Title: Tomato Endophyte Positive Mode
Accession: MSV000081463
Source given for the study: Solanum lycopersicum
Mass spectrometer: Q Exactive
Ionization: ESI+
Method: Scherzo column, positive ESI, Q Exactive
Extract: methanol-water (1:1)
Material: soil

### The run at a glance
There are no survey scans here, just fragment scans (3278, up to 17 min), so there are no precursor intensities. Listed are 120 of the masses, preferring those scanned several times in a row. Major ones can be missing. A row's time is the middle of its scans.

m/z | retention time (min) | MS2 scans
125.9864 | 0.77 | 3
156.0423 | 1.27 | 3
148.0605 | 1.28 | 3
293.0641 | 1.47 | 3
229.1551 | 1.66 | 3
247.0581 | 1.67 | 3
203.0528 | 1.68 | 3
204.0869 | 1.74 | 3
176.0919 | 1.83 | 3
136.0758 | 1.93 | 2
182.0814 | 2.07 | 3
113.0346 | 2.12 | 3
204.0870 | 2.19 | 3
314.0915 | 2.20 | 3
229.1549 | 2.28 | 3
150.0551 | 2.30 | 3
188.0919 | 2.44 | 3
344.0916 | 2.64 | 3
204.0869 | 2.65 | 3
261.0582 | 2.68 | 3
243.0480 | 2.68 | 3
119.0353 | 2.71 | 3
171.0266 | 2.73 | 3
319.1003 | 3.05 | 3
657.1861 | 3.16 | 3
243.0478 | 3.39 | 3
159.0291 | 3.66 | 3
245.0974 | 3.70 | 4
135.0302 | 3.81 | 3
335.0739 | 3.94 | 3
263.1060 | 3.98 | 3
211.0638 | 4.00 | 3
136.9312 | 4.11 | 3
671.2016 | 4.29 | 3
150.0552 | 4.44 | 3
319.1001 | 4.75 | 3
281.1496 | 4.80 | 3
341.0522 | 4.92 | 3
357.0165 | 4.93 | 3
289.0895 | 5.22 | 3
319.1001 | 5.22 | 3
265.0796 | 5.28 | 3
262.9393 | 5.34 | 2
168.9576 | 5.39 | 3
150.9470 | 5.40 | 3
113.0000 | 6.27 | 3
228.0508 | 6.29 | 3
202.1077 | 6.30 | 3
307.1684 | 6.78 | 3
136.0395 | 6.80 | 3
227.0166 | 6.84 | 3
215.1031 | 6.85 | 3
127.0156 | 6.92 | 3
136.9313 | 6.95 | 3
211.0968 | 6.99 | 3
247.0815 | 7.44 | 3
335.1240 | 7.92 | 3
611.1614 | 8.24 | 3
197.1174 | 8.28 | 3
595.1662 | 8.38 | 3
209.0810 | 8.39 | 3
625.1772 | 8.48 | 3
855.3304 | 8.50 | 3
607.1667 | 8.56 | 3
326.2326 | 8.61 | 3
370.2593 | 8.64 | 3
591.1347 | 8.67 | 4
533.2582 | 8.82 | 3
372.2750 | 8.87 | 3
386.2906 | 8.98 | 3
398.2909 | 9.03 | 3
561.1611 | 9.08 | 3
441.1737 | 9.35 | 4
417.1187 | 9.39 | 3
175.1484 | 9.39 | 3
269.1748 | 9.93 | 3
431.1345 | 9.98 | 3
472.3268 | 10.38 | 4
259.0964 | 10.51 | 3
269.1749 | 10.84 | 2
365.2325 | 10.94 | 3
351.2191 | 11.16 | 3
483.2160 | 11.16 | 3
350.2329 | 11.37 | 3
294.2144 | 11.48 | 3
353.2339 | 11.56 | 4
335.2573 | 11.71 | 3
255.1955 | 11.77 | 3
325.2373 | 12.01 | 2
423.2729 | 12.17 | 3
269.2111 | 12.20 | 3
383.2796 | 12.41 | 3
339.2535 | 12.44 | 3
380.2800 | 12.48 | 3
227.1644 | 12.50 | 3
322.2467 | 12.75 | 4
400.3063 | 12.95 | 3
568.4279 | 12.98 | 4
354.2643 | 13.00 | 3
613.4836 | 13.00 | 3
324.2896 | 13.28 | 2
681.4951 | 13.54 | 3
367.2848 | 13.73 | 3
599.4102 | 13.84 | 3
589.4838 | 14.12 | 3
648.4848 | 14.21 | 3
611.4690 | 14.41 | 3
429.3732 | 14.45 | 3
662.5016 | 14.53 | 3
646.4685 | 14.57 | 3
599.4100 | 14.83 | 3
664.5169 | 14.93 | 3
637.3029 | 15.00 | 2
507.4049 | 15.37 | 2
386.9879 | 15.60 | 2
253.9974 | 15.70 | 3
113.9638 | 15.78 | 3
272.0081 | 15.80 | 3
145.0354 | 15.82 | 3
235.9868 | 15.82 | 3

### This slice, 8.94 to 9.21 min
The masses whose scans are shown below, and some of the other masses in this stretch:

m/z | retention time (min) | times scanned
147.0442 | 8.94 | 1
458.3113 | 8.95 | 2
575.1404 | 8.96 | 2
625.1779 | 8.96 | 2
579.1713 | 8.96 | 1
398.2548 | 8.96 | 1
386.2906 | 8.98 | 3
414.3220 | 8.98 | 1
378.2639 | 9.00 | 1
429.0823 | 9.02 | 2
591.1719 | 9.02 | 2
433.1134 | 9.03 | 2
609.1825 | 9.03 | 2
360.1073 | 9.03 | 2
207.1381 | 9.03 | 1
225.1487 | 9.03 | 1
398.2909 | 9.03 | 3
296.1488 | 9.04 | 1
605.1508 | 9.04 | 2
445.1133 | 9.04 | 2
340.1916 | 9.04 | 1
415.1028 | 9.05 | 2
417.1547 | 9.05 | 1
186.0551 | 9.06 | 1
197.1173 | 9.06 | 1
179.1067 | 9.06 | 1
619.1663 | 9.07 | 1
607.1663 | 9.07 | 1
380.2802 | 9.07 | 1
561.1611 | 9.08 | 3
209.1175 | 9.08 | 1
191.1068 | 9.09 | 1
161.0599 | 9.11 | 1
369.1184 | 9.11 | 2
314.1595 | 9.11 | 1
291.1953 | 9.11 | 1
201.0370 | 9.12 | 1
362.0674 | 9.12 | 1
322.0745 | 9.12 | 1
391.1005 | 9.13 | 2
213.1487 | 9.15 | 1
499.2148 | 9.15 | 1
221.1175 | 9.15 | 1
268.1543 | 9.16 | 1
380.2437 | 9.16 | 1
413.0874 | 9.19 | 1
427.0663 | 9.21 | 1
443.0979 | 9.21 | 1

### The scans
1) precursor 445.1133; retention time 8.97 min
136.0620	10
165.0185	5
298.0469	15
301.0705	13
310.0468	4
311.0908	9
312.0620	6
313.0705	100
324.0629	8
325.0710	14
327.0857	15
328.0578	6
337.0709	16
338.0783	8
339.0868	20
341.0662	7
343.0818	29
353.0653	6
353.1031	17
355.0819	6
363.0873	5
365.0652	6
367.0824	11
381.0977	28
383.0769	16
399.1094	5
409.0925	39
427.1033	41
Ion formula C22H21O10+; adduct and structure open. Class: Flavonoids.
Peak assignments:
165.0185 C8H5O4+
298.0469 C16H10O6+•
301.0705 C16H13O6+
311.0908 C18H15O5+
313.0705 C17H13O6+
325.0710 C18H13O6+
327.0857 C18H15O6+
337.0709 C19H13O6+
339.0868 C19H15O6+
341.0662 C18H13O7+
343.0818 C18H15O7+
353.0653 C19H13O7+
353.1031 C20H17O6+
355.0819 C19H15O7+
363.0873 C21H15O6+
365.0652 C20H13O7+
367.0824 C20H15O7+
381.0977 C21H17O7+
383.0769 C20H15O8+
399.1094 C21H19O8+
409.0925 C22H17O8+
427.1033 C22H19O9+

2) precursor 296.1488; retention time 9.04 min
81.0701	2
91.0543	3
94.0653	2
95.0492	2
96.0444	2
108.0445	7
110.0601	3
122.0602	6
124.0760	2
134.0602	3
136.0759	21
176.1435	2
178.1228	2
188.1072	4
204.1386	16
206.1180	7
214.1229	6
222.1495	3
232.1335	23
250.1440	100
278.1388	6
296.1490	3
Ion C15H22NO5+, likely [M+H]+ of C15H21NO5; structure open.
Peak assignments:
108.0445 C6H6NO+
122.0602 C7H8NO+
136.0759 C8H10NO+
188.1072 C12H14NO+
204.1386 C13H18NO+
206.1180 C12H16NO2+
214.1229 C14H16NO+
232.1335 C14H18NO2+
250.1440 C14H20NO3+
278.1388 C15H20NO4+
296.1490 C15H22NO5+ precursor

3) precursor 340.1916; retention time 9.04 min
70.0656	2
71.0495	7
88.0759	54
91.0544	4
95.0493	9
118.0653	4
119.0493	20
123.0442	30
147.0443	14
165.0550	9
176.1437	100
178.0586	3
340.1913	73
Candidate ion formulas, none certain: C21H26NO3+, score 0.85. If C21H26NO3+: assigned ions: 176.1437 C12H18N+, 165.0550 C9H9O3+, 147.0443 C9H7O2+, 123.0442 C7H7O2+, 119.0493 C8H7O+, 118.0653 C8H8N+, 95.0493 C6H7O+, 88.0759 C4H10NO+, 71.0495 C4H7O+.

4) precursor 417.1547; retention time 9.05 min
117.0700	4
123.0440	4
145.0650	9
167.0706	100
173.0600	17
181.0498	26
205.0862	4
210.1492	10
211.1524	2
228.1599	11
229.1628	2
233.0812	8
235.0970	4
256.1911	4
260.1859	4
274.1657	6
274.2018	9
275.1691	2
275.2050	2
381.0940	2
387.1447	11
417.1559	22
Ion formula C22H25O8+; adduct and structure open.
Candidates for C22H26O9 [M+H-H2O]+, with the chance of each:
Ciwujiatone, COc1cc(C(=O)C2COC(c3cc(OC)c(O)c(OC)c3)C2CO)cc(OC)c1O 0.22
not listed 0.78
Peak assignments:
117.0700 C9H9+
145.0650 C10H9O+
167.0706 C9H11O3+
173.0600 C11H9O2+
181.0498 C9H9O4+
233.0812 C13H13O4+
387.1447 C21H23O7+
417.1559 C22H25O8+ precursor

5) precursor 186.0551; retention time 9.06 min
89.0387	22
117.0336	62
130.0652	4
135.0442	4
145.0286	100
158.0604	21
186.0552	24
Ion formula C11H8NO2+; adduct and structure open.
Peak assignments:
89.0387 C7H5+
117.0336 C8H5O+
145.0286 C9H5O2+
158.0604 C10H8NO+
186.0552 C11H8NO2+ precursor

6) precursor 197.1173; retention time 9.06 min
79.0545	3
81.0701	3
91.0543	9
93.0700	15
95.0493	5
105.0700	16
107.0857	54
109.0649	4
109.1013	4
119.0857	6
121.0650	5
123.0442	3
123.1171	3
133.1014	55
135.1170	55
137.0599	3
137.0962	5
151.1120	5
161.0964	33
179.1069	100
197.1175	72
C11H16O3, seen as [M+H]+. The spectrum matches Loliolide, C1(=O)C=C2C(C)(C)CC(O)CC2(C)O1 (MSI level 2). Class: Organoheterocyclic compounds > Benzofurans.
Peak assignments:
79.0545 C6H7+
81.0701 C6H9+
91.0543 C7H7+
93.0700 C7H9+
95.0493 C6H7O+
105.0700 C8H9+
107.0857 C8H11+
109.0649 C7H9O+
109.1013 C8H13+
119.0857 C9H11+
121.0650 C8H9O+
123.0442 C7H7O2+
123.1171 C9H15+
133.1014 C10H13+
135.1170 C10H15+
137.0599 C8H9O2+
137.0962 C9H13O+
151.1120 C10H15O+
161.0964 C11H13O+
179.1069 C11H15O2+
197.1175 C11H17O3+ precursor

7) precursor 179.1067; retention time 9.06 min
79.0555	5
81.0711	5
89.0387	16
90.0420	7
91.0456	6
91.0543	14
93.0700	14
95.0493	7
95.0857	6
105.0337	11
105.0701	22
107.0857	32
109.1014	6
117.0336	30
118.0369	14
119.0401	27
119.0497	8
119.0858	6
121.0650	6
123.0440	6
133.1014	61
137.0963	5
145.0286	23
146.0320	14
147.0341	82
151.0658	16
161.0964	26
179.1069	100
Comes out with scan 6, and together they fit one molecule, C11H16O3, as [M+H]+ there and [M+H-H2O]+ here. So this ion is probably C11H15O2+.
Peak assignments:
89.0387 C7H5+
91.0543 C7H7+
93.0700 C7H9+
95.0493 C6H7O+
95.0857 C7H11+
105.0337 C7H5O+
105.0701 C8H9+
107.0857 C8H11+
109.1014 C8H13+
117.0336 C8H5O+
119.0497 C8H7O+
119.0858 C9H11+
121.0650 C8H9O+
123.0440 C7H7O2+
133.1014 C10H13+
137.0963 C9H13O+
161.0964 C11H13O+
179.1069 C11H15O2+ precursor

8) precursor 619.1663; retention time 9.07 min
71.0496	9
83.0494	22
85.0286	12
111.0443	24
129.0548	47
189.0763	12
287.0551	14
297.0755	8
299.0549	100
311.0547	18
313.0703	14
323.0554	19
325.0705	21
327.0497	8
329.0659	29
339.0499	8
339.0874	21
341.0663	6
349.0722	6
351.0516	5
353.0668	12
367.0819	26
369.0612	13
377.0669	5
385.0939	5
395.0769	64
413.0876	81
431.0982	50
Ion C29H31O15+, likely [M+H]+ of C29H30O15; structure open. Class: Flavonoids.
Candidates for C29H30O15 [M+H]+, with the chance of each:
CC(=O)OC1C(O)C(C)OC(OC2C(=O)C(O)C(C)OC2c2c(O)cc3oc(-c4ccc(O)c(O)c4)cc(=O)c3c2O)C1O (in silico) 0.12
CC(=O)OC1C(C)OC(OC2C(=O)C(O)C(C)OC2c2c(O)cc3oc(-c4ccc(O)c(O)c4)cc(=O)c3c2O)C(O)C1O (in silico) 0.03
not listed 0.85
Peak assignments:
71.0496 C4H7O+
83.0494 C5H7O+
85.0286 C4H5O2+
111.0443 C6H7O2+
129.0548 C6H9O3+
189.0763 C8H13O5+
287.0551 C15H11O6+
297.0755 C17H13O5+
299.0549 C16H11O6+
311.0547 C17H11O6+
313.0703 C17H13O6+
323.0554 C18H11O6+
325.0705 C18H13O6+
327.0497 C17H11O7+
329.0659 C17H13O7+
339.0499 C18H11O7+
339.0874 C19H15O6+
341.0663 C18H13O7+
349.0722 C20H13O6+
351.0516 C19H11O7+
353.0668 C19H13O7+
367.0819 C20H15O7+
369.0612 C19H13O8+
377.0669 C21H13O7+
385.0939 C20H17O8+
395.0769 C21H15O8+
413.0876 C21H17O9+
431.0982 C21H19O10+

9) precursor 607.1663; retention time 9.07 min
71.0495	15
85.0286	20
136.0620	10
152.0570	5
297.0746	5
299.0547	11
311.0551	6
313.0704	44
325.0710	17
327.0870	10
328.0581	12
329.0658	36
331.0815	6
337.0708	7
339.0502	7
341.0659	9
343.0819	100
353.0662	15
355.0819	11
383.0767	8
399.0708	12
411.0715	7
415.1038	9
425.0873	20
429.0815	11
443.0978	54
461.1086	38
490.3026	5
Ion C28H31O15+, likely [M+H]+ of C28H30O15; structure open. Class: Flavonoids.
Peak assignments:
71.0495 C4H7O+
85.0286 C4H5O2+
299.0547 C16H11O6+
311.0551 C17H11O6+
313.0704 C17H13O6+
325.0710 C18H13O6+
327.0870 C18H15O6+
328.0581 C17H12O7+•
329.0658 C17H13O7+
331.0815 C17H15O7+
337.0708 C19H13O6+
339.0502 C18H11O7+
341.0659 C18H13O7+
343.0819 C18H15O7+
353.0662 C19H13O7+
355.0819 C19H15O7+
383.0767 C20H15O8+
399.0708 C20H15O9+
411.0715 C21H15O9+
415.1038 C21H19O9+
425.0873 C22H17O9+
429.0815 C21H17O10+
443.0978 C22H19O10+
461.1086 C22H21O11+

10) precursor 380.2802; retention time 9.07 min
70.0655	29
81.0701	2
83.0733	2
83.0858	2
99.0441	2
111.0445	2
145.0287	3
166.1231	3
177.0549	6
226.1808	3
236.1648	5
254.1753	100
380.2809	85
Ion formula probably C22H38NO4+. A better scan would help confirm this.
Peak assignments:
70.0655 C4H8N+
177.0549 C10H9O3+
236.1648 C14H22NO2+
254.1753 C14H24NO3+
380.2809 C22H38NO4+ precursor

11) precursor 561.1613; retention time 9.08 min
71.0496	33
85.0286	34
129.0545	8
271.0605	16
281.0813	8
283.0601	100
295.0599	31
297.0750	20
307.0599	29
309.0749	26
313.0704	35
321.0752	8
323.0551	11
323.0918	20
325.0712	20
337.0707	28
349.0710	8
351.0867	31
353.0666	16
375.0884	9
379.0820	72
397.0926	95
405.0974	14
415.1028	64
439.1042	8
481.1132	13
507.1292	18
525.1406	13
Likely cassiaoccidentalin A, CC1OC(c2c(O)cc3oc(-c4ccc(O)cc4)cc(=O)c3c2O)C(OC2OC(C)C(O)C(O)C2O)C(=O)C1O or a close isomer (C27H28O13, [M+H]+). Class: Flavonoids.
Peak assignments:
71.0496 C4H7O+
85.0286 C4H5O2+
129.0545 C6H9O3+
271.0605 C15H11O5+
281.0813 C17H13O4+
283.0601 C16H11O5+
295.0599 C17H11O5+
297.0750 C17H13O5+
307.0599 C18H11O5+
309.0749 C18H13O5+
313.0704 C17H13O6+
321.0752 C19H13O5+
323.0551 C18H11O6+
323.0918 C19H15O5+
325.0712 C18H13O6+
337.0707 C19H13O6+
349.0710 C20H13O6+
351.0867 C20H15O6+
353.0666 C19H13O7+
379.0820 C21H15O7+
397.0926 C21H17O8+
415.1028 C21H19O9+
439.1042 C23H19O9+
481.1132 C25H21O10+
507.1292 C27H23O10+
525.1406 C27H25O11+

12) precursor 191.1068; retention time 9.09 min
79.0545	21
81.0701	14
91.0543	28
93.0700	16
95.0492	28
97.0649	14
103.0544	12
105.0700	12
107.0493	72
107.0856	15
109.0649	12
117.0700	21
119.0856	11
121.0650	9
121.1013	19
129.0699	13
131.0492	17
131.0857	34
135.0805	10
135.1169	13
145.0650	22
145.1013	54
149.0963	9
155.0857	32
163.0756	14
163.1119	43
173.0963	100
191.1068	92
Ion formula C12H15O2+; adduct and structure open.
Peak assignments:
79.0545 C6H7+
81.0701 C6H9+
91.0543 C7H7+
93.0700 C7H9+
95.0492 C6H7O+
97.0649 C6H9O+
103.0544 C8H7+
105.0700 C8H9+
107.0493 C7H7O+
107.0856 C8H11+
109.0649 C7H9O+
117.0700 C9H9+
119.0856 C9H11+
121.0650 C8H9O+
121.1013 C9H13+
129.0699 C10H9+
131.0492 C9H7O+
131.0857 C10H11+
135.0805 C9H11O+
135.1169 C10H15+
145.0650 C10H9O+
145.1013 C11H13+
149.0963 C10H13O+
155.0857 C12H11+
163.0756 C10H11O2+
163.1119 C11H15O+
173.0963 C12H13O+
191.1068 C12H15O2+ precursor

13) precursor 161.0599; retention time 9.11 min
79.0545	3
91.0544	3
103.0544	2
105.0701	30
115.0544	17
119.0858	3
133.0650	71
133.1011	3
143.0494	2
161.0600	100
Ion formula C10H9O2+; adduct and structure open.
Peak assignments:
105.0701 C8H9+
115.0544 C9H7+
133.0650 C9H9O+
161.0600 C10H9O2+ precursor

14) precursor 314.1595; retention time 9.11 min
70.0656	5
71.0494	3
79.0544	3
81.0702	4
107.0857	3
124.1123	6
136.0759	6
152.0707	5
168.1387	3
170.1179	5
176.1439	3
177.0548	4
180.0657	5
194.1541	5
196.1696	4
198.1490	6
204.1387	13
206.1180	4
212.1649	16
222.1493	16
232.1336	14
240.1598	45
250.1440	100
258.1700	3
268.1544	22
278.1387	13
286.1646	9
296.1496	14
Ion C15H24NO6+, likely [M+H]+ of C15H23NO6; structure open.
Candidates for C15H23NO6 [M+H]+, with the chance of each:
CC(=CCCC(C)C(=O)O)C1CNC(C(=O)O)C1CC(=O)O 0.45
not listed 0.55
Peak assignments:
70.0656 C4H8N+
124.1123 C8H14N+
136.0759 C8H10NO+
152.0707 C8H10NO2+
170.1179 C9H16NO2+
180.0657 C9H10NO3+
194.1541 C12H20NO+
196.1696 C12H22NO+
198.1490 C11H20NO2+
204.1387 C13H18NO+
206.1180 C12H16NO2+
212.1649 C12H22NO2+
222.1493 C13H20NO2+
232.1336 C14H18NO2+
240.1598 C13H22NO3+
250.1440 C14H20NO3+
268.1544 C14H22NO4+
278.1387 C15H20NO4+
286.1646 C14H24NO5+
296.1496 C15H22NO5+

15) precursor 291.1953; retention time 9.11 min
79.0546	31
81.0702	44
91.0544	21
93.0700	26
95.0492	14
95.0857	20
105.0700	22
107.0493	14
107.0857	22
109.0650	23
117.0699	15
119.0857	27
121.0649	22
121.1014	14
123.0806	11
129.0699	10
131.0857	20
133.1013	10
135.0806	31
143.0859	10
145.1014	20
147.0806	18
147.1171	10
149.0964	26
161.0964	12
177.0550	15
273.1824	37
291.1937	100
By mass alone: 149.0964 C10H13O+, 147.1171 C11H15+, 145.1014 C11H13+, 143.0859 C11H11+, 135.0806 C9H11O+, 133.1013 C10H13+, 131.0857 C10H11+, 129.0699 C10H9+, 123.0806 C8H11O+, 121.1014 C9H13+, 121.0649 C8H9O+, 119.0857 C9H11+, 117.0699 C9H9+, 109.0650 C7H9O+, 107.0857 C8H11+, 107.0493 C7H7O+, 105.0700 C8H9+, 95.0857 C7H11+, 95.0492 C6H7O+, 93.0700 C7H9+, 91.0544 C7H7+, 81.0702 C6H9+, 79.0546 C6H7+. Possible markers: 91.0544 (benzyl or tropylium).

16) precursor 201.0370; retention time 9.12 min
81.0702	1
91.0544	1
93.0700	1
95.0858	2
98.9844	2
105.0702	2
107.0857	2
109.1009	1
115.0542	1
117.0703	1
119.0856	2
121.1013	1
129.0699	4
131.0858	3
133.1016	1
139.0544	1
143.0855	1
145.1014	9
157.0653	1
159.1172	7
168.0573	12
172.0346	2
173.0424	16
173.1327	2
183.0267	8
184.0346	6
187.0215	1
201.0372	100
Ion C12H9OS+, likely [M+H]+ of C12H8OS; structure open.
Peak assignments:
115.0542 C9H7+
129.0699 C10H9+
139.0544 C11H7+
157.0653 C11H9O+
168.0573 C12H8O+•
172.0346 C11H8S+•
173.0424 C11H9S+
183.0267 C12H7S+
184.0346 C12H8S+•
187.0215 C11H7OS+
201.0372 C12H9OS+ precursor

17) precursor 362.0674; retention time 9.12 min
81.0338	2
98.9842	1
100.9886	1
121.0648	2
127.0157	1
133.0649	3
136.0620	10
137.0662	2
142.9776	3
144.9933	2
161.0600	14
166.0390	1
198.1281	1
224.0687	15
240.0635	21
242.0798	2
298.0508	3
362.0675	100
Losses from the precursor: CH2O2 + H2O to 298.0508. By mass alone: 136.0620 C5H6N5+, 121.0648 C8H9O+, 81.0338 C5H5O+. Possible markers: 136.0620 (protonated adenine).

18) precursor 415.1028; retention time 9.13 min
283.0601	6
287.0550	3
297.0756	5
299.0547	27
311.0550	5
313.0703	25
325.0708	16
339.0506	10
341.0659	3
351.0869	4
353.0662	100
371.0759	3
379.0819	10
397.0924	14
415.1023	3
Ion formula C21H19O9+; adduct and structure open. Class: Flavonoids.
Peak assignments:
283.0601 C16H11O5+
297.0756 C17H13O5+
299.0547 C16H11O6+
311.0550 C17H11O6+
313.0703 C17H13O6+
325.0708 C18H13O6+
339.0506 C18H11O7+
353.0662 C19H13O7+
379.0819 C21H15O7+
397.0924 C21H17O8+
415.1023 C21H19O9+ precursor

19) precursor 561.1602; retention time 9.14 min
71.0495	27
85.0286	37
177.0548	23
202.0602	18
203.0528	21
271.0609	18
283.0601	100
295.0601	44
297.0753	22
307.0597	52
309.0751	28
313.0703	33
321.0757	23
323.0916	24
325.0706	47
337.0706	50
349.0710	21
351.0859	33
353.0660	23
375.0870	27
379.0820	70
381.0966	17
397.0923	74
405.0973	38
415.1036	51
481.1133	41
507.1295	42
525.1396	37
Likely cassiaoccidentalin A, CC1OC(c2c(O)cc3oc(-c4ccc(O)cc4)cc(=O)c3c2O)C(OC2OC(C)C(O)C(O)C2O)C(=O)C1O or a close isomer (C27H28O13, [M+H]+). Class: Flavonoids.
Peak assignments:
71.0495 C4H7O+
85.0286 C4H5O2+
177.0548 C10H9O3+
271.0609 C15H11O5+
283.0601 C16H11O5+
295.0601 C17H11O5+
297.0753 C17H13O5+
307.0597 C18H11O5+
309.0751 C18H13O5+
313.0703 C17H13O6+
321.0757 C19H13O5+
323.0916 C19H15O5+
325.0706 C18H13O6+
337.0706 C19H13O6+
349.0710 C20H13O6+
351.0859 C20H15O6+
353.0660 C19H13O7+
379.0820 C21H15O7+
381.0966 C21H17O7+
397.0923 C21H17O8+
415.1036 C21H19O9+
481.1133 C25H21O10+
507.1295 C27H23O10+
525.1396 C27H25O11+

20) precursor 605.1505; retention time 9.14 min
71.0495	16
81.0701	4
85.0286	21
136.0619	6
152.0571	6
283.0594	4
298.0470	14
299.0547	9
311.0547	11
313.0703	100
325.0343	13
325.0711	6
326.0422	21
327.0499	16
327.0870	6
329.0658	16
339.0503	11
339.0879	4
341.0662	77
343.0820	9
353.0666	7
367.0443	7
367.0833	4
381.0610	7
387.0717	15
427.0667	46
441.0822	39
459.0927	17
Ion C28H29O15+, likely [M+H]+ of C28H28O15; structure open. Class: Flavonoids.
Peak assignments:
71.0495 C4H7O+
81.0701 C6H9+
85.0286 C4H5O2+
283.0594 C16H11O5+
298.0470 C16H10O6+•
299.0547 C16H11O6+
311.0547 C17H11O6+
313.0703 C17H13O6+
325.0343 C17H9O7+
325.0711 C18H13O6+
326.0422 C17H10O7+•
327.0499 C17H11O7+
327.0870 C18H15O6+
329.0658 C17H13O7+
339.0503 C18H11O7+
341.0662 C18H13O7+
343.0820 C18H15O7+
353.0666 C19H13O7+
367.0443 C19H11O8+
367.0833 C20H15O7+
381.0610 C20H13O8+
387.0717 C19H15O9+
427.0667 C21H15O10+
441.0822 C22H17O10+
459.0927 C22H19O11+

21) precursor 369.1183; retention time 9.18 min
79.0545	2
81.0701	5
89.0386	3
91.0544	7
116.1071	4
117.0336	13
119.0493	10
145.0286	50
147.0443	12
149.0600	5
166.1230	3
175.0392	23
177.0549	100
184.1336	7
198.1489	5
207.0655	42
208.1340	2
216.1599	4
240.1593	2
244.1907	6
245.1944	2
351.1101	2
Likely 4-Feruloylquinic acid, COc1cc(C=CC(=O)OC2C(O)CC(O)(C(=O)O)CC2O)ccc1O or a close isomer (C17H20O9, [M+H]+).
Candidates for C17H20O9 [M+H]+, with the chance of each:
4-Feruloylquinic acid, COc1cc(C=CC(=O)OC2C(O)CC(O)(C(=O)O)CC2O)ccc1O 0.16
3-O-Feruloylquinic acid, COc1cc(C=CC(=O)OC2CC(O)(C(=O)O)CC(O)C2O)ccc1O 0.13
Methyl chlorogenate, COC(=O)C1(O)CC(O)C(O)C(OC(=O)C=Cc2ccc(O)c(O)c2)C1 0.09
COc1cc(C=CC(=O)OC2CC(O)(OC=O)CC(O)C2O)ccc1O 0.04
not listed 0.58
Peak assignments:
81.0701 C6H9+
91.0544 C7H7+
117.0336 C8H5O+
119.0493 C8H7O+
145.0286 C9H5O2+
147.0443 C9H7O2+
149.0600 C9H9O2+
175.0392 C10H7O3+
177.0549 C10H9O3+
207.0655 C11H11O4+

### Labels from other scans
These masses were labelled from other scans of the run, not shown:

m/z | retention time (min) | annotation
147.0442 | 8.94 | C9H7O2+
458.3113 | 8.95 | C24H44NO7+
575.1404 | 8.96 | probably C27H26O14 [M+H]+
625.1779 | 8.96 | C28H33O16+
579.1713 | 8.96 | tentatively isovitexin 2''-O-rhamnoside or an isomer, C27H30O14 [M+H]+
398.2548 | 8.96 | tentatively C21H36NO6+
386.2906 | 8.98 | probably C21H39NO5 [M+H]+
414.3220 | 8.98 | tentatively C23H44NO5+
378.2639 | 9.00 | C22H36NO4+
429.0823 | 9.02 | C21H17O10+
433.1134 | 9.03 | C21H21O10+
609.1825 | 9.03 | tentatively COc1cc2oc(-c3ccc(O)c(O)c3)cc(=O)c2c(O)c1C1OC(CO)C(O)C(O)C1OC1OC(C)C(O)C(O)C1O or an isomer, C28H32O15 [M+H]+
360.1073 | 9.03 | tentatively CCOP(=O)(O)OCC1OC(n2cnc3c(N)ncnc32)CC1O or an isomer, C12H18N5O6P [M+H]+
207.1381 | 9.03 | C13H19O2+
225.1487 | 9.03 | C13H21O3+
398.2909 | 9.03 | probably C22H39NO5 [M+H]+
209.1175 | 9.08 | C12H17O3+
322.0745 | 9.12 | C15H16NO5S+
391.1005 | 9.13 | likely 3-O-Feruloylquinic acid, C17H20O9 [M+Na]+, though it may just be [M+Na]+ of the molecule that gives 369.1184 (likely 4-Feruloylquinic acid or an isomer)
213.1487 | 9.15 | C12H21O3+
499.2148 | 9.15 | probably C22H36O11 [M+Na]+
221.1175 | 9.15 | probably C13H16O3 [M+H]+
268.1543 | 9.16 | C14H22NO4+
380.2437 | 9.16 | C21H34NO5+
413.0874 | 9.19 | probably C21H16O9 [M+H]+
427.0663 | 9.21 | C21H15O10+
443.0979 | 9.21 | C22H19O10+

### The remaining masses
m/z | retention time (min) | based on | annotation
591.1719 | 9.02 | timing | probably [M+H-H2O]+ of the molecule that gives 609.1825 (C28H32O15)
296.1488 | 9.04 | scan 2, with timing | probably [M+H-H2O]+ of the molecule that gives 314.1595 (C15H23NO6)
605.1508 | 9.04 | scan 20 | probably C28H28O15 [M+H]+
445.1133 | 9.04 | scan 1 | C22H21O10+
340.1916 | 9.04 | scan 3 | unassigned
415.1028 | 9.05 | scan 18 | C21H19O9+
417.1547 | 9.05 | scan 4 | C22H25O8+
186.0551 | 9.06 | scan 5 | C11H8NO2+
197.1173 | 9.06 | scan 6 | putatively Loliolide, C11H16O3 [M+H]+
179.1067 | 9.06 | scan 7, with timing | probably [M+H-H2O]+ of the molecule that gives 197.1173 (putatively Loliolide)
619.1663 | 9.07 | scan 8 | probably C29H30O15 [M+H]+
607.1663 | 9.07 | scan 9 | probably C28H30O15 [M+H]+
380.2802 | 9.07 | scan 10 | tentatively C22H38NO4+
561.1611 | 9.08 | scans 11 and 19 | likely cassiaoccidentalin A or an isomer, C27H28O13 [M+H]+
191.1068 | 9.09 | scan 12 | C12H15O2+
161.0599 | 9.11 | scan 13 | C10H9O2+
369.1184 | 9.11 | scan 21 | likely 4-Feruloylquinic acid or an isomer, C17H20O9 [M+H]+
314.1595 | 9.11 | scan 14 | probably C15H23NO6 [M+H]+
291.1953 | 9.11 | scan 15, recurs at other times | unassigned (perhaps background, or a peak's tail)
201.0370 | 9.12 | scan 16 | probably C12H8OS [M+H]+
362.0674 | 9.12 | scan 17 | unassigned

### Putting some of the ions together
- At 9.03 min, 2 masses probably come from one molecule, tentatively COc1cc2oc(-c3ccc(O)c(O)c3)cc(=O)c2c(O)c1C1OC(CO)C(O)C(O)C1OC1OC(C)C(O)C(O)C1O or an isomer (C28H32O15): 609.1825 [M+H]+ and 591.1719 [M+H-H2O]+.
- At 9.06 min, 2 masses probably come from one molecule, putatively Loliolide (C11H16O3): 197.1173 [M+H]+ and 179.1067 [M+H-H2O]+.
- At 9.11 min, 2 masses probably come from one molecule, C15H23NO6: 314.1595 [M+H]+ and 296.1488 [M+H-H2O]+.